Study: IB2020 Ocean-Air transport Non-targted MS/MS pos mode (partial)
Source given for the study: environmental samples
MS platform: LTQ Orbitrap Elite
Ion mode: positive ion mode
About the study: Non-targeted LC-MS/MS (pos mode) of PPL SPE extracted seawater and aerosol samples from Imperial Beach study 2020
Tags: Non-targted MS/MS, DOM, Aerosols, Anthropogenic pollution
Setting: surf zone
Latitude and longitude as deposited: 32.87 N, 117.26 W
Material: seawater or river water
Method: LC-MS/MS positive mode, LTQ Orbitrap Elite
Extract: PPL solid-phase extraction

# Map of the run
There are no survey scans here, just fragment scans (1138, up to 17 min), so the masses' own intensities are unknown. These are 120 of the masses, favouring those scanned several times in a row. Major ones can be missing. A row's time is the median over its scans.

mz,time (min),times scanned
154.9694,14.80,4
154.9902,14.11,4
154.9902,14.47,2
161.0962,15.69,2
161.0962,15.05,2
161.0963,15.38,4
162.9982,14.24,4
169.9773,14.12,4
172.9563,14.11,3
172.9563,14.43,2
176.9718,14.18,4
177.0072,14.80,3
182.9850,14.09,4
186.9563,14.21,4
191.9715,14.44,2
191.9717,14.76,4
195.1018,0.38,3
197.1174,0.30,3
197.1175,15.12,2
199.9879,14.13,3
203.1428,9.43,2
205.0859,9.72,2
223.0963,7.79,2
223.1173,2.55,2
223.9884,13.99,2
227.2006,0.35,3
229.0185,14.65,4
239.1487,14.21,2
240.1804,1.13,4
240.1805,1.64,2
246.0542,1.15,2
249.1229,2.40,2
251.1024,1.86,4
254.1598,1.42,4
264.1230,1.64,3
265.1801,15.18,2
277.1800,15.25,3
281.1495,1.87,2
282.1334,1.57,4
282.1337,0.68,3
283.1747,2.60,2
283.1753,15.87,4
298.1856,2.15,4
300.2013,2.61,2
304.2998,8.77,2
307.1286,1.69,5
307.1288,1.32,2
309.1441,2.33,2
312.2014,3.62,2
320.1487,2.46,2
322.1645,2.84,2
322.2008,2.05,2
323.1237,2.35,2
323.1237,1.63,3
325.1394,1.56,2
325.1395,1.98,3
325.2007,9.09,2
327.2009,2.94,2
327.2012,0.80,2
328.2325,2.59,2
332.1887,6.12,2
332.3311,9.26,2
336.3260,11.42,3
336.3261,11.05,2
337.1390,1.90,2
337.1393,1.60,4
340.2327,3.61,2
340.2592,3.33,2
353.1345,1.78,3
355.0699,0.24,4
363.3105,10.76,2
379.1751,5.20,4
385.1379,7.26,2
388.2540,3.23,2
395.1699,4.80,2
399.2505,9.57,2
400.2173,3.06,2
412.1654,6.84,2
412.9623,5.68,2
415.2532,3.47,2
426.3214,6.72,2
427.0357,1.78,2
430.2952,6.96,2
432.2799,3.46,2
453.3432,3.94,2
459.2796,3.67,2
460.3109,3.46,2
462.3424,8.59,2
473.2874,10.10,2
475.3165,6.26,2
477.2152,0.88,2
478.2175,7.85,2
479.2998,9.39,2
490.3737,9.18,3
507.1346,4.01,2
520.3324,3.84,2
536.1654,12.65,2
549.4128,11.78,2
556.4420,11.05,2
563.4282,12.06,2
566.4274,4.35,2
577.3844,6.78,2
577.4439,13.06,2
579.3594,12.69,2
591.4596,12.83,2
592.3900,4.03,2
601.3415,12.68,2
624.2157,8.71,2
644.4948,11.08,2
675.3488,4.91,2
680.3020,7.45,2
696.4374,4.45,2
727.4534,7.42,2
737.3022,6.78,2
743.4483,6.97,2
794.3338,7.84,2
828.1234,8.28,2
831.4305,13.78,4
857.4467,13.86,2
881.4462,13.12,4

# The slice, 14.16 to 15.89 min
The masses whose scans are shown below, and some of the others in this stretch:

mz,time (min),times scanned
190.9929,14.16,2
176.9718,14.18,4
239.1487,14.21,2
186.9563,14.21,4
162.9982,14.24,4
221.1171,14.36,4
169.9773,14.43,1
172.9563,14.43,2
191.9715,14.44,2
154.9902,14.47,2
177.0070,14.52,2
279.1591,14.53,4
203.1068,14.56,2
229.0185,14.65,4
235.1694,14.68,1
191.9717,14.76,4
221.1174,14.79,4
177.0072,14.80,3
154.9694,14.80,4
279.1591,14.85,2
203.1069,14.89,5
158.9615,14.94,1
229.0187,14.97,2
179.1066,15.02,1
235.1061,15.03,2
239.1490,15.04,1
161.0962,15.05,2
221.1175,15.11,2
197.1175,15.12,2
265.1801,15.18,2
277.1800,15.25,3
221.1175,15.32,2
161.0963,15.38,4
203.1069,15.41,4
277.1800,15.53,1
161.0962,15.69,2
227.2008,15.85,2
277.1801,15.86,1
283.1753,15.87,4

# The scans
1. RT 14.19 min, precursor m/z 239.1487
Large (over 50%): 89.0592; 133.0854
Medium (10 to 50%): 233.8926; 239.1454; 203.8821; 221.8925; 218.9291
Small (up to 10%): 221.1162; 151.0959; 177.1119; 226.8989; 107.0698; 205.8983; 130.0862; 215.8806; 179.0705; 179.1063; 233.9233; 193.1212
C10H23O6+; most likely C10H22O6 as [M+H]+. No structure assigned.
Ranked candidates for C10H22O6 [M+H]+:
- pentaethylene glycol, OCCOCCOCCOCCOCCO, p=32%
- not listed, p=68%
Peak assignments:
- 89.0592 C4H9O2+
- 107.0698 C4H11O3+
- 133.0854 C6H13O3+
- 151.0959 C6H15O4+ (loss of C4H8O2)
- 177.1119 C8H17O4+ (loss of C2H6O2)
- 239.1454 C10H23O6+ precursor

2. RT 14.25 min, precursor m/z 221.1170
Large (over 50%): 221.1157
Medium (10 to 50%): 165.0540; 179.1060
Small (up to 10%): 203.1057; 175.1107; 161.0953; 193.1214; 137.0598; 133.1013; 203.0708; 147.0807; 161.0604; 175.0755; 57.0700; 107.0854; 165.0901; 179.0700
The ion is C13H17O3+.
Peak assignments:
- 133.1013 C10H13+ (loss of C3H4O3)
- 137.0598 C8H9O2+ (loss of C5H8O)
- 147.0807 C10H11O+ (loss of C3H6O2)
- 161.0953 C11H13O+ (loss of C2H4O2)
- 165.0540 C9H9O3+ (loss of C4H8)
- 175.1107 C12H15O+ (loss of CH2O2)
- 179.1060 C11H15O2+ (loss of C2H2O)
- 193.1214 C12H17O2+ (loss of CO)
- 203.1057 C13H15O2+ (loss of H2O)
- 221.1157 C13H17O3+ precursor

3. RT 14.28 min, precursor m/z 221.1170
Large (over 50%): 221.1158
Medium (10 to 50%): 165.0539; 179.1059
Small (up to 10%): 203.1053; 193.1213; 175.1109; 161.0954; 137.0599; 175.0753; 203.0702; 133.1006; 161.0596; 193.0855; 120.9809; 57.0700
The ion is C13H17O3+.
Peak assignments:
- 133.1006 C10H13+ (loss of C3H4O3)
- 137.0599 C8H9O2+ (loss of C5H8O)
- 161.0596 C10H9O2+ (loss of C3H8O)
- 161.0954 C11H13O+ (loss of C2H4O2)
- 165.0539 C9H9O3+ (loss of C4H8)
- 175.0753 C11H11O2+ (loss of C2H6O)
- 175.1109 C12H15O+ (loss of CH2O2)
- 179.1059 C11H15O2+ (loss of C2H2O)
- 193.0855 C11H13O3+ (loss of C2H4)
- 193.1213 C12H17O2+ (loss of CO)
- 203.1053 C13H15O2+ (loss of H2O)
- 221.1158 C13H17O3+ precursor

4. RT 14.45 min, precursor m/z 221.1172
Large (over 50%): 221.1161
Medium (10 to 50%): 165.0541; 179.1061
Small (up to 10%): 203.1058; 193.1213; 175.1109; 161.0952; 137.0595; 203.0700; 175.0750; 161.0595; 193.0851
The ion is C13H17O3+.
Peak assignments:
- 137.0595 C8H9O2+ (loss of C5H8O)
- 161.0952 C11H13O+ (loss of C2H4O2)
- 165.0541 C9H9O3+ (loss of C4H8)
- 175.1109 C12H15O+ (loss of CH2O2)
- 179.1061 C11H15O2+ (loss of C2H2O)
- 193.1213 C12H17O2+ (loss of CO)
- 203.1058 C13H15O2+ (loss of H2O)
- 221.1161 C13H17O3+ precursor

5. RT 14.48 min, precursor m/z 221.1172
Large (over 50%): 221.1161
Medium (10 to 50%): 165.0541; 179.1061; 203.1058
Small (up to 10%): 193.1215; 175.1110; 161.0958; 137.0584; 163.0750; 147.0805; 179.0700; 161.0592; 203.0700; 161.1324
The ion is C13H17O3+.
Peak assignments:
- 137.0584 C8H9O2+ (loss of C5H8O)
- 161.0958 C11H13O+ (loss of C2H4O2)
- 165.0541 C9H9O3+ (loss of C4H8)
- 175.1110 C12H15O+ (loss of CH2O2)
- 179.1061 C11H15O2+ (loss of C2H2O)
- 193.1215 C12H17O2+ (loss of CO)
- 203.1058 C13H15O2+ (loss of H2O)
- 221.1161 C13H17O3+ precursor

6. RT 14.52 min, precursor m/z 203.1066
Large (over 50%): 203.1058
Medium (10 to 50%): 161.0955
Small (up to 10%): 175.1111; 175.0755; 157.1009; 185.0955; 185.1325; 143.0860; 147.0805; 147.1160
The ion is C13H15O2+.
Peak assignments:
- 143.0860 C11H11+ (loss of C2H4O2)
- 157.1009 C12H13+ (loss of CH2O2)
- 161.0955 C11H13O+ (loss of C2H2O)
- 175.0755 C11H11O2+ (loss of C2H4)
- 175.1111 C12H15O+ (loss of CO)
- 185.0955 C13H13O+ (loss of H2O)
- 203.1058 C13H15O2+ precursor

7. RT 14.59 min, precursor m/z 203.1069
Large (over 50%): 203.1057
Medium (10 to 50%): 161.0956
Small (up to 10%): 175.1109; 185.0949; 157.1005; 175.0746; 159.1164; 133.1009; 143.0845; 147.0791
The ion is C13H15O2+.
Peak assignments:
- 157.1005 C12H13+ (loss of CH2O2)
- 161.0956 C11H13O+ (loss of C2H2O)
- 175.0746 C11H11O2+ (loss of C2H4)
- 175.1109 C12H15O+ (loss of CO)
- 185.0949 C13H13O+ (loss of H2O)
- 203.1057 C13H15O2+ precursor

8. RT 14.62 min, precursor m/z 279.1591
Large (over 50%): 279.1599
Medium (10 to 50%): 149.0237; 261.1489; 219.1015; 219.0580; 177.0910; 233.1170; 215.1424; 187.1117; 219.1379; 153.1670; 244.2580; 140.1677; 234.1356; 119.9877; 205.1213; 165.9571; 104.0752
C16H23O4+; most likely C16H22O4 as [M+H]+. No structure assigned.
Peak assignments:
- 149.0237 C8H5O3+
- 177.0910 C11H13O2+
- 187.1117 C13H15O+ (loss of C3H8O3)
- 205.1213 C13H17O2+ (loss of C3H6O2)
- 215.1424 C15H19O+ (loss of CH2O2 + H2O)
- 219.1015 C13H15O3+ (loss of C3H8O)
- 219.1379 C14H19O2+ (loss of C2H4O2)
- 233.1170 C14H17O3+ (loss of C2H6O)
- 279.1599 C16H23O4+ precursor

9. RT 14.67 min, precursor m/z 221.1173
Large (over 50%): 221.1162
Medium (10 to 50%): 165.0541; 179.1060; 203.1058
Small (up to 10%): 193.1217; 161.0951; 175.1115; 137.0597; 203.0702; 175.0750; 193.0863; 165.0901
The ion is C13H17O3+.
Peak assignments:
- 137.0597 C8H9O2+ (loss of C5H8O)
- 161.0951 C11H13O+ (loss of C2H4O2)
- 165.0541 C9H9O3+ (loss of C4H8)
- 175.1115 C12H15O+ (loss of CH2O2)
- 179.1060 C11H15O2+ (loss of C2H2O)
- 193.1217 C12H17O2+ (loss of CO)
- 203.1058 C13H15O2+ (loss of H2O)
- 221.1162 C13H17O3+ precursor

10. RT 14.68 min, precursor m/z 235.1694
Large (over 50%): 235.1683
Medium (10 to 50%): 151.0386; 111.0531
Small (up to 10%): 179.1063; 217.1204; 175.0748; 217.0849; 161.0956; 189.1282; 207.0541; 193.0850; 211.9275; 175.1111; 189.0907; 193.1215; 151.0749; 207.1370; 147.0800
The ion is C15H23O2+. This scan alone may not settle the call.

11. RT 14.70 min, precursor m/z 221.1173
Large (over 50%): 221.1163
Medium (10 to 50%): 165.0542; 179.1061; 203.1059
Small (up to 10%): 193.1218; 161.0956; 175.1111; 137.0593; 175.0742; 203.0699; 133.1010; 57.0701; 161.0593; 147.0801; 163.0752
The ion is C13H17O3+.
Peak assignments:
- 57.0701 C4H9+
- 133.1010 C10H13+ (loss of C3H4O3)
- 137.0593 C8H9O2+ (loss of C5H8O)
- 161.0956 C11H13O+ (loss of C2H4O2)
- 165.0542 C9H9O3+ (loss of C4H8)
- 175.0742 C11H11O2+ (loss of C2H6O)
- 175.1111 C12H15O+ (loss of CH2O2)
- 179.1061 C11H15O2+ (loss of C2H2O)
- 193.1218 C12H17O2+ (loss of CO)
- 203.1059 C13H15O2+ (loss of H2O)
- 221.1163 C13H17O3+ precursor

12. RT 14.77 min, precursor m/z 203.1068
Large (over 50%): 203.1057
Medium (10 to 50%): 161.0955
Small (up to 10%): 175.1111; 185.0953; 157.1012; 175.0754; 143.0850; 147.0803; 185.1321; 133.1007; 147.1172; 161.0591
The ion is C13H15O2+.
Peak assignments:
- 143.0850 C11H11+ (loss of C2H4O2)
- 147.0803 C10H11O+ (loss of C3H4O)
- 157.1012 C12H13+ (loss of CH2O2)
- 161.0955 C11H13O+ (loss of C2H2O)
- 175.0754 C11H11O2+ (loss of C2H4)
- 175.1111 C12H15O+ (loss of CO)
- 185.0953 C13H13O+ (loss of H2O)
- 203.1057 C13H15O2+ precursor

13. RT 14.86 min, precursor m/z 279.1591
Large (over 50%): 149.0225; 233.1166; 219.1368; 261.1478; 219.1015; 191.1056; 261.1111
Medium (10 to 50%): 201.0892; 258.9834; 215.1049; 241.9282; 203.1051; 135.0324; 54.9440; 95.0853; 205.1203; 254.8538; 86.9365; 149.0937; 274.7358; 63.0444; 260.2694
The ion is C16H23O4+.
Peak assignments:
- 63.0444 C2H7O2+
- 95.0853 C7H11+
- 149.0225 C8H5O3+
- 191.1056 C12H15O2+ (loss of C4H8O2)
- 203.1051 C13H15O2+ (loss of C3H8O2)
- 215.1049 C14H15O2+
- 219.1015 C13H15O3+ (loss of C3H8O)
- 219.1368 C14H19O2+ (loss of C2H4O2)
- 233.1166 C14H17O3+ (loss of C2H6O)
- 261.1478 C16H21O3+ (loss of H2O)

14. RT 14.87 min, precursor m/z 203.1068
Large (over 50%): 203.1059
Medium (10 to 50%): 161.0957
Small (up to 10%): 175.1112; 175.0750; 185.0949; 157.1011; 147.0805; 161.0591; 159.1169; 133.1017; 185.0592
The ion is C13H15O2+.
Peak assignments:
- 147.0805 C10H11O+ (loss of C3H4O)
- 157.1011 C12H13+ (loss of CH2O2)
- 161.0957 C11H13O+ (loss of C2H2O)
- 175.0750 C11H11O2+ (loss of C2H4)
- 175.1112 C12H15O+ (loss of CO)
- 185.0949 C13H13O+ (loss of H2O)
- 203.1059 C13H15O2+ precursor

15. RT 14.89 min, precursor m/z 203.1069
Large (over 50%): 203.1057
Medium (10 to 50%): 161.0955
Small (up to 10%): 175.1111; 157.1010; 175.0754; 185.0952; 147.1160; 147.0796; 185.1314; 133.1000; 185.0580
The ion is C13H15O2+.
Peak assignments:
- 147.1160 C11H15+ (loss of C2O2)
- 157.1010 C12H13+ (loss of CH2O2)
- 161.0955 C11H13O+ (loss of C2H2O)
- 175.0754 C11H11O2+ (loss of C2H4)
- 175.1111 C12H15O+ (loss of CO)
- 185.0952 C13H13O+ (loss of H2O)
- 203.1057 C13H15O2+ precursor

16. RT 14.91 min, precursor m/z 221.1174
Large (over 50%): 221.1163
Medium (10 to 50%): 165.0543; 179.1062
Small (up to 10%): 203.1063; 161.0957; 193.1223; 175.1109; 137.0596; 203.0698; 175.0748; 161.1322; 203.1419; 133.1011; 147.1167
The ion is C13H17O3+.
Peak assignments:
- 137.0596 C8H9O2+ (loss of C5H8O)
- 161.0957 C11H13O+ (loss of C2H4O2)
- 165.0543 C9H9O3+ (loss of C4H8)
- 175.1109 C12H15O+ (loss of CH2O2)
- 179.1062 C11H15O2+ (loss of C2H2O)
- 193.1223 C12H17O2+ (loss of CO)
- 203.1063 C13H15O2+ (loss of H2O)
- 221.1163 C13H17O3+ precursor

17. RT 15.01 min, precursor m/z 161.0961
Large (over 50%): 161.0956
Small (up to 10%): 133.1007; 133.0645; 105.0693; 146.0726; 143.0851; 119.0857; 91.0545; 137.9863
The ion is C11H13O+.
Peak assignments:
- 91.0545 C7H7+ (loss of C4H6O)
- 105.0693 C8H9+ (loss of C3H4O)
- 119.0857 C9H11+ (loss of C2H2O)
- 133.0645 C9H9O+ (loss of C2H4)
- 133.1007 C10H13+ (loss of CO)
- 143.0851 C11H11+ (loss of H2O)
- 146.0726 C10H10O+•
- 161.0956 C11H13O+ precursor

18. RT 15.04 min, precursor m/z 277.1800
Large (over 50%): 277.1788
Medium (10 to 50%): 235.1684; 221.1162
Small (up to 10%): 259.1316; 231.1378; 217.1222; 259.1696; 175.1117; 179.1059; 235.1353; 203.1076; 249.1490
The ion is C17H25O3+.
Ranked candidates for C17H24O3 [M+H]+:
- (2,6-ditert-butyl-4-formylphenyl) acetate, CC(=O)Oc1c(C(C)(C)C)cc(C=O)cc1C(C)(C)C, p=9%
- 1-(3,5-ditert-butyl-4-hydroxyphenyl)propane-1,2-dione, CC(=O)C(=O)c1cc(C(C)(C)C)c(O)c(C(C)(C)C)c1, p=6%
- (2,4-ditert-butyl-6-formylphenyl) acetate, CC(=O)Oc1c(C=O)cc(C(C)(C)C)cc1C(C)(C)C, p=4%
- 3,5-Di-tert-butyl-4-hydroxycinnamic acid, (E)-, CC(C)(C)c1cc(C=CC(=O)O)cc(C(C)(C)C)c1O, p=4%
- not listed, p=77%
Peak assignments:
- 217.1222 C14H17O2+ (loss of C3H8O)
- 221.1162 C13H17O3+ (loss of C4H8)
- 231.1378 C15H19O2+ (loss of C2H6O)
- 235.1684 C15H23O2+ (loss of C2H2O)
- 277.1788 C17H25O3+ precursor

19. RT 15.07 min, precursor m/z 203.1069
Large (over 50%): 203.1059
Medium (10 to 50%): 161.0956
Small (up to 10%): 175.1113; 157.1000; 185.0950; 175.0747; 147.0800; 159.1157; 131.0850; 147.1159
The ion is C13H15O2+.
Peak assignments:
- 157.1000 C12H13+ (loss of CH2O2)
- 161.0956 C11H13O+ (loss of C2H2O)
- 175.0747 C11H11O2+ (loss of C2H4)
- 175.1113 C12H15O+ (loss of CO)
- 185.0950 C13H13O+ (loss of H2O)
- 203.1059 C13H15O2+ precursor

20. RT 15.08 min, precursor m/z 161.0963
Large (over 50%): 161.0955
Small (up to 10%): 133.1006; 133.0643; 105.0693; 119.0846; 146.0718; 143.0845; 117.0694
The ion is C11H13O+. May be an in-source fragment.
Peak assignments:
- 105.0693 C8H9+ (loss of C3H4O)
- 117.0694 C9H9+ (loss of C2H4O)
- 119.0846 C9H11+ (loss of C2H2O)
- 133.0643 C9H9O+ (loss of C2H4)
- 133.1006 C10H13+ (loss of CO)
- 143.0845 C11H11+ (loss of H2O)
- 146.0718 C10H10O+•
- 161.0955 C11H13O+ precursor

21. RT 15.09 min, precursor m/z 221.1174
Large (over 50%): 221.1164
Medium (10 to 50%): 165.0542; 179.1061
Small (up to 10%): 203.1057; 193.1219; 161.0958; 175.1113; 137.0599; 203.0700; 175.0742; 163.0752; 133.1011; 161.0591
The ion is C13H17O3+.
Peak assignments:
- 137.0599 C8H9O2+ (loss of C5H8O)
- 161.0958 C11H13O+ (loss of C2H4O2)
- 165.0542 C9H9O3+ (loss of C4H8)
- 175.0742 C11H11O2+ (loss of C2H6O)
- 175.1113 C12H15O+ (loss of CH2O2)
- 179.1061 C11H15O2+ (loss of C2H2O)
- 193.1219 C12H17O2+ (loss of CO)
- 203.1057 C13H15O2+ (loss of H2O)
- 221.1164 C13H17O3+ precursor

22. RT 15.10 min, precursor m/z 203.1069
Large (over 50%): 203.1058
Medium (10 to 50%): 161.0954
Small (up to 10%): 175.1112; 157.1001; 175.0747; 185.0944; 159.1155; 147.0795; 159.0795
The ion is C13H15O2+.
Peak assignments:
- 157.1001 C12H13+ (loss of CH2O2)
- 159.1155 C12H15+ (loss of CO2)
- 161.0954 C11H13O+ (loss of C2H2O)
- 175.0747 C11H11O2+ (loss of C2H4)
- 175.1112 C12H15O+ (loss of CO)
- 203.1058 C13H15O2+ precursor

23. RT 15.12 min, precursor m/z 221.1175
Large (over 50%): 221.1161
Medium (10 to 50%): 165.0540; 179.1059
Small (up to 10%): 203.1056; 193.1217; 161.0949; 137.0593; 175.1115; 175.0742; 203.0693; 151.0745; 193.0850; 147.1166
The ion is C13H17O3+.
Peak assignments:
- 137.0593 C8H9O2+ (loss of C5H8O)
- 151.0745 C9H11O2+ (loss of C4H6O)
- 161.0949 C11H13O+ (loss of C2H4O2)
- 165.0540 C9H9O3+ (loss of C4H8)
- 175.0742 C11H11O2+ (loss of C2H6O)
- 175.1115 C12H15O+ (loss of CH2O2)
- 179.1059 C11H15O2+ (loss of C2H2O)
- 193.0850 C11H13O3+ (loss of C2H4)
- 193.1217 C12H17O2+ (loss of CO)
- 203.1056 C13H15O2+ (loss of H2O)
- 221.1161 C13H17O3+ precursor

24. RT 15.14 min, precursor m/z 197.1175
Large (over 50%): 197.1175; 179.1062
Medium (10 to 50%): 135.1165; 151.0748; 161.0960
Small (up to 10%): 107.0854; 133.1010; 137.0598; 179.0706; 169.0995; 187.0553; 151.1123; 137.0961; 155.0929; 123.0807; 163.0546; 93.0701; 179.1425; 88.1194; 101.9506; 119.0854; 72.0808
Tentatively Loliolide, CC1(C)CC(O)CC2(C)OC(=O)C=C12 (C11H16O3, [M+H]+). Likely class: Benzofurans.
Ranked candidates for C11H16O3 [M+H]+:
- Loliolide, CC1(C)CC(O)CC2(C)OC(=O)C=C12, p=57%
- not listed, p=43%
Peak assignments:
- 93.0701 C7H9+
- 107.0854 C8H11+ (loss of C3H6O3)
- 119.0854 C9H11+ (loss of C2H6O3)
- 123.0807 C8H11O+ (loss of C3H6O2)
- 133.1010 C10H13+ (loss of CH2O2 + H2O)
- 135.1165 C10H15+ (loss of CH2O3)
- 137.0598 C8H9O2+ (loss of C3H8O)
- 137.0961 C9H13O+ (loss of C2H4O2)
- 151.0748 C9H11O2+ (loss of C2H6O)
- 161.0960 C11H13O+ (loss of 2 H2O)
- 179.1062 C11H15O2+ (loss of H2O)
- 197.1175 C11H17O3+ precursor

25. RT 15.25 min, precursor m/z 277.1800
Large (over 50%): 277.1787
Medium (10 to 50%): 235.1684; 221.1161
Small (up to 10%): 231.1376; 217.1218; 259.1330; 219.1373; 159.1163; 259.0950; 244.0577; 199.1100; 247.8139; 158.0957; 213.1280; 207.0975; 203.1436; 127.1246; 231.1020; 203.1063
The ion is C17H25O3+.
Ranked candidates for C17H24O3 [M+H]+:
- (2,6-ditert-butyl-4-formylphenyl) acetate, CC(=O)Oc1c(C(C)(C)C)cc(C=O)cc1C(C)(C)C, p=9%
- 1-(3,5-ditert-butyl-4-hydroxyphenyl)propane-1,2-dione, CC(=O)C(=O)c1cc(C(C)(C)C)c(O)c(C(C)(C)C)c1, p=6%
- (2,4-ditert-butyl-6-formylphenyl) acetate, CC(=O)Oc1c(C=O)cc(C(C)(C)C)cc1C(C)(C)C, p=4%
- 3,5-Di-tert-butyl-4-hydroxycinnamic acid, (E)-, CC(C)(C)c1cc(C=CC(=O)O)cc(C(C)(C)C)c1O, p=4%
- not listed, p=77%
Peak assignments:
- 159.1163 C12H15+
- 217.1218 C14H17O2+ (loss of C3H8O)
- 219.1373 C14H19O2+ (loss of C3H6O)
- 221.1161 C13H17O3+ (loss of C4H8)
- 231.1376 C15H19O2+ (loss of C2H6O)
- 235.1684 C15H23O2+ (loss of C2H2O)
- 277.1787 C17H25O3+ precursor

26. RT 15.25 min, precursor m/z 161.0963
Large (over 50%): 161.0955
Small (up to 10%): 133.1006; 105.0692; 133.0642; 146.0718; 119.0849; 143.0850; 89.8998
The ion is C11H13O+.
Peak assignments:
- 105.0692 C8H9+ (loss of C3H4O)
- 119.0849 C9H11+ (loss of C2H2O)
- 133.0642 C9H9O+ (loss of C2H4)
- 133.1006 C10H13+ (loss of CO)
- 143.0850 C11H11+ (loss of H2O)
- 146.0718 C10H10O+•
- 161.0955 C11H13O+ precursor

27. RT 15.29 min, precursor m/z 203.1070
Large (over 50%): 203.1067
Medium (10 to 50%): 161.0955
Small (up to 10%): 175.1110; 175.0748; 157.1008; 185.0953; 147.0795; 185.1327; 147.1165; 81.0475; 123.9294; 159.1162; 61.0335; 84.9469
The ion is C13H15O2+.
Peak assignments:
- 147.0795 C10H11O+ (loss of C3H4O)
- 147.1165 C11H15+ (loss of C2O2)
- 157.1008 C12H13+ (loss of CH2O2)
- 161.0955 C11H13O+ (loss of C2H2O)
- 175.0748 C11H11O2+ (loss of C2H4)
- 175.1110 C12H15O+ (loss of CO)
- 185.0953 C13H13O+ (loss of H2O)
- 203.1067 C13H15O2+ precursor

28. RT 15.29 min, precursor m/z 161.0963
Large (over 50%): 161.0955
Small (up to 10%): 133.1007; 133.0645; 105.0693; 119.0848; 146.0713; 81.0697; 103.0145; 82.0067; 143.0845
The ion is C11H13O+.
Peak assignments:
- 81.0697 C6H9+ (loss of C5H4O)
- 105.0693 C8H9+ (loss of C3H4O)
- 119.0848 C9H11+ (loss of C2H2O)
- 133.0645 C9H9O+ (loss of C2H4)
- 133.1007 C10H13+ (loss of CO)
- 143.0845 C11H11+ (loss of H2O)
- 146.0713 C10H10O+•
- 161.0955 C11H13O+ precursor

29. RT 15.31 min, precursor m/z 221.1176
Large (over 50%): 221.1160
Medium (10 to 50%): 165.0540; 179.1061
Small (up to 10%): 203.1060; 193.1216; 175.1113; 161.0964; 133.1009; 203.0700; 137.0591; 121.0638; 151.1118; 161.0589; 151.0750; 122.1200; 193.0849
The ion is C13H17O3+.
Peak assignments:
- 121.0638 C8H9O+
- 133.1009 C10H13+ (loss of C3H4O3)
- 137.0591 C8H9O2+ (loss of C5H8O)
- 151.1118 C10H15O+ (loss of C3H2O2)
- 161.0589 C10H9O2+ (loss of C3H8O)
- 161.0964 C11H13O+ (loss of C2H4O2)
- 165.0540 C9H9O3+ (loss of C4H8)
- 175.1113 C12H15O+ (loss of CH2O2)
- 179.1061 C11H15O2+ (loss of C2H2O)
- 193.1216 C12H17O2+ (loss of CO)
- 203.1060 C13H15O2+ (loss of H2O)
- 221.1160 C13H17O3+ precursor

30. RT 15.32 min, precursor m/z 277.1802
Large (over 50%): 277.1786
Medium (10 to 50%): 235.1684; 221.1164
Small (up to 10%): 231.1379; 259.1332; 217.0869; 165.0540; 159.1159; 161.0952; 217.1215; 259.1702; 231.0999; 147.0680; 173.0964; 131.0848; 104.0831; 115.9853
The ion is C17H25O3+.
Ranked candidates for C17H24O3 [M+H]+:
- (2,6-ditert-butyl-4-formylphenyl) acetate, CC(=O)Oc1c(C(C)(C)C)cc(C=O)cc1C(C)(C)C, p=9%
- 1-(3,5-ditert-butyl-4-hydroxyphenyl)propane-1,2-dione, CC(=O)C(=O)c1cc(C(C)(C)C)c(O)c(C(C)(C)C)c1, p=6%
- (2,4-ditert-butyl-6-formylphenyl) acetate, CC(=O)Oc1c(C=O)cc(C(C)(C)C)cc1C(C)(C)C, p=4%
- 3,5-Di-tert-butyl-4-hydroxycinnamic acid, (E)-, CC(C)(C)c1cc(C=CC(=O)O)cc(C(C)(C)C)c1O, p=4%
- not listed, p=77%
Peak assignments:
- 159.1159 C12H15+
- 161.0952 C11H13O+
- 165.0540 C9H9O3+
- 217.1215 C14H17O2+ (loss of C3H8O)
- 221.1164 C13H17O3+ (loss of C4H8)
- 231.1379 C15H19O2+ (loss of C2H6O)
- 235.1684 C15H23O2+ (loss of C2H2O)
- 277.1786 C17H25O3+ precursor

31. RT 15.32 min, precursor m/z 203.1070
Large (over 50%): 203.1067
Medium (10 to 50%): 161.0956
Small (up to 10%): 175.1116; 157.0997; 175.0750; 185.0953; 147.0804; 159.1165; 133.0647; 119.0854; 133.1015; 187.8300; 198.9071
The ion is C13H15O2+.
Peak assignments:
- 119.0854 C9H11+ (loss of C4H4O2)
- 133.0647 C9H9O+ (loss of C4H6O)
- 147.0804 C10H11O+ (loss of C3H4O)
- 157.0997 C12H13+ (loss of CH2O2)
- 159.1165 C12H15+ (loss of CO2)
- 161.0956 C11H13O+ (loss of C2H2O)
- 175.0750 C11H11O2+ (loss of C2H4)
- 175.1116 C12H15O+ (loss of CO)
- 185.0953 C13H13O+ (loss of H2O)
- 203.1067 C13H15O2+ precursor

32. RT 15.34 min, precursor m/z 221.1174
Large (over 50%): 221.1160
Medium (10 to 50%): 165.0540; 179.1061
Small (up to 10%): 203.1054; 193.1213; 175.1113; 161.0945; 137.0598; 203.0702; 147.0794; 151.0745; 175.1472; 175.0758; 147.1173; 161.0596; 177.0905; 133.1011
The ion is C13H17O3+.
Peak assignments:
- 137.0598 C8H9O2+ (loss of C5H8O)
- 147.0794 C10H11O+ (loss of C3H6O2)
- 151.0745 C9H11O2+ (loss of C4H6O)
- 161.0945 C11H13O+ (loss of C2H4O2)
- 165.0540 C9H9O3+ (loss of C4H8)
- 175.1113 C12H15O+ (loss of CH2O2)
- 179.1061 C11H15O2+ (loss of C2H2O)
- 193.1213 C12H17O2+ (loss of CO)
- 203.1054 C13H15O2+ (loss of H2O)
- 221.1160 C13H17O3+ precursor

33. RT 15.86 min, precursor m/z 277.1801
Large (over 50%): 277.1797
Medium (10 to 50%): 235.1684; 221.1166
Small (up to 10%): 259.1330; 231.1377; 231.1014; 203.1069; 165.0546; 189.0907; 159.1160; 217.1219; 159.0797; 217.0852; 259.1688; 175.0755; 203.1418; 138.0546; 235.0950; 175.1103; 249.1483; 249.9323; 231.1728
The ion is C17H25O3+.
Ranked candidates for C17H24O3 [M+H]+:
- (2,6-ditert-butyl-4-formylphenyl) acetate, CC(=O)Oc1c(C(C)(C)C)cc(C=O)cc1C(C)(C)C, p=9%
- 1-(3,5-ditert-butyl-4-hydroxyphenyl)propane-1,2-dione, CC(=O)C(=O)c1cc(C(C)(C)C)c(O)c(C(C)(C)C)c1, p=6%
- (2,4-ditert-butyl-6-formylphenyl) acetate, CC(=O)Oc1c(C=O)cc(C(C)(C)C)cc1C(C)(C)C, p=4%
- 3,5-Di-tert-butyl-4-hydroxycinnamic acid, (E)-, CC(C)(C)c1cc(C=CC(=O)O)cc(C(C)(C)C)c1O, p=4%
- not listed, p=77%
Peak assignments:
- 159.0797 C11H11O+
- 159.1160 C12H15+
- 165.0546 C9H9O3+
- 175.0755 C11H11O2+
- 175.1103 C12H15O+
- 189.0907 C12H13O2+ (loss of C5H12O)
- 203.1069 C13H15O2+ (loss of C4H10O)
- 203.1418 C14H19O+ (loss of C3H6O2)
- 217.1219 C14H17O2+ (loss of C3H8O)
- 221.1166 C13H17O3+ (loss of C4H8)
- 231.1377 C15H19O2+ (loss of C2H6O)
- 231.1728 C16H23O+ (loss of CH2O2)
- 235.1684 C15H23O2+ (loss of C2H2O)
- 249.1483 C15H21O3+ (loss of C2H4)
- 259.1688 C17H23O2+ (loss of H2O)
- 277.1797 C17H25O3+ precursor

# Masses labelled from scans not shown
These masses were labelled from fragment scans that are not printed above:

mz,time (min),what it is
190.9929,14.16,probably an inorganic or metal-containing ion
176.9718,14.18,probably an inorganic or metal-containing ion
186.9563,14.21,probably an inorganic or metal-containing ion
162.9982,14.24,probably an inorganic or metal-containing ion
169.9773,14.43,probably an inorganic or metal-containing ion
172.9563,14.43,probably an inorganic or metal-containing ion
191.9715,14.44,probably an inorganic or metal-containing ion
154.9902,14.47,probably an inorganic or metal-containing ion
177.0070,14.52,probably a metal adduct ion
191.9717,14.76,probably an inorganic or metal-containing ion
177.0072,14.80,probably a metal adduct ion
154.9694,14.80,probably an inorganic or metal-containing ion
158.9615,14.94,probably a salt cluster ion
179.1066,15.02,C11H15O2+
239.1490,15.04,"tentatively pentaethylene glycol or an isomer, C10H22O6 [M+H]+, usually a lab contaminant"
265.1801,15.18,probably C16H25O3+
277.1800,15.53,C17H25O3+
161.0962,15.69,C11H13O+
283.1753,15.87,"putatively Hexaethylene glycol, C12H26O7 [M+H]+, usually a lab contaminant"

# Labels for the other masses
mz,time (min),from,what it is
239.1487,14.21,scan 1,probably C10H22O6 [M+H]+
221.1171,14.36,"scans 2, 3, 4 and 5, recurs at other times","C13H17O3+ (perhaps background, or a peak's tail)"
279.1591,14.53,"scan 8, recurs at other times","probably C16H22O4 [M+H]+ (perhaps background, or a peak's tail)"
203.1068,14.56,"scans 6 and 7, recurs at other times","C13H15O2+ (perhaps background, or a peak's tail)"
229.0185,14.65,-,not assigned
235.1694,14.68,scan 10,probably C15H23O2+
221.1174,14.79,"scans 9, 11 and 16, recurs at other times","C13H17O3+ (perhaps background, or a peak's tail)"
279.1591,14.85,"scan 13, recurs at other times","C16H23O4+ (perhaps background, or a peak's tail)"
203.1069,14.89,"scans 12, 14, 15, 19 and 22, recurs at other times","C13H15O2+ (perhaps background, or a peak's tail)"
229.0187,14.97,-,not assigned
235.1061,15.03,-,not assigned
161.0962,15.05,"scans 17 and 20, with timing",probably [M+H-2H2O]+ of the molecule that gives 197.1175 (tentatively Loliolide)
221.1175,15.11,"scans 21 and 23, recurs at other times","C13H17O3+ (perhaps background, or a peak's tail)"
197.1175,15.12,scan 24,"tentatively Loliolide, C11H16O3 [M+H]+"
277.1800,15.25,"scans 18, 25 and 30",C17H25O3+
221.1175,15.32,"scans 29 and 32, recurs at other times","C13H17O3+ (perhaps background, or a peak's tail)"
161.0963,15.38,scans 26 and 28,C11H13O+
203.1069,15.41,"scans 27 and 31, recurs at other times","C13H15O2+ (perhaps background, or a peak's tail)"
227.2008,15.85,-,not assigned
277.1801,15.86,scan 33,C17H25O3+

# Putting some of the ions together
- At 15.12 min, 2 masses probably come from one molecule, tentatively Loliolide (C11H16O3): 197.1175 [M+H]+ and 161.0962 [M+H-2H2O]+.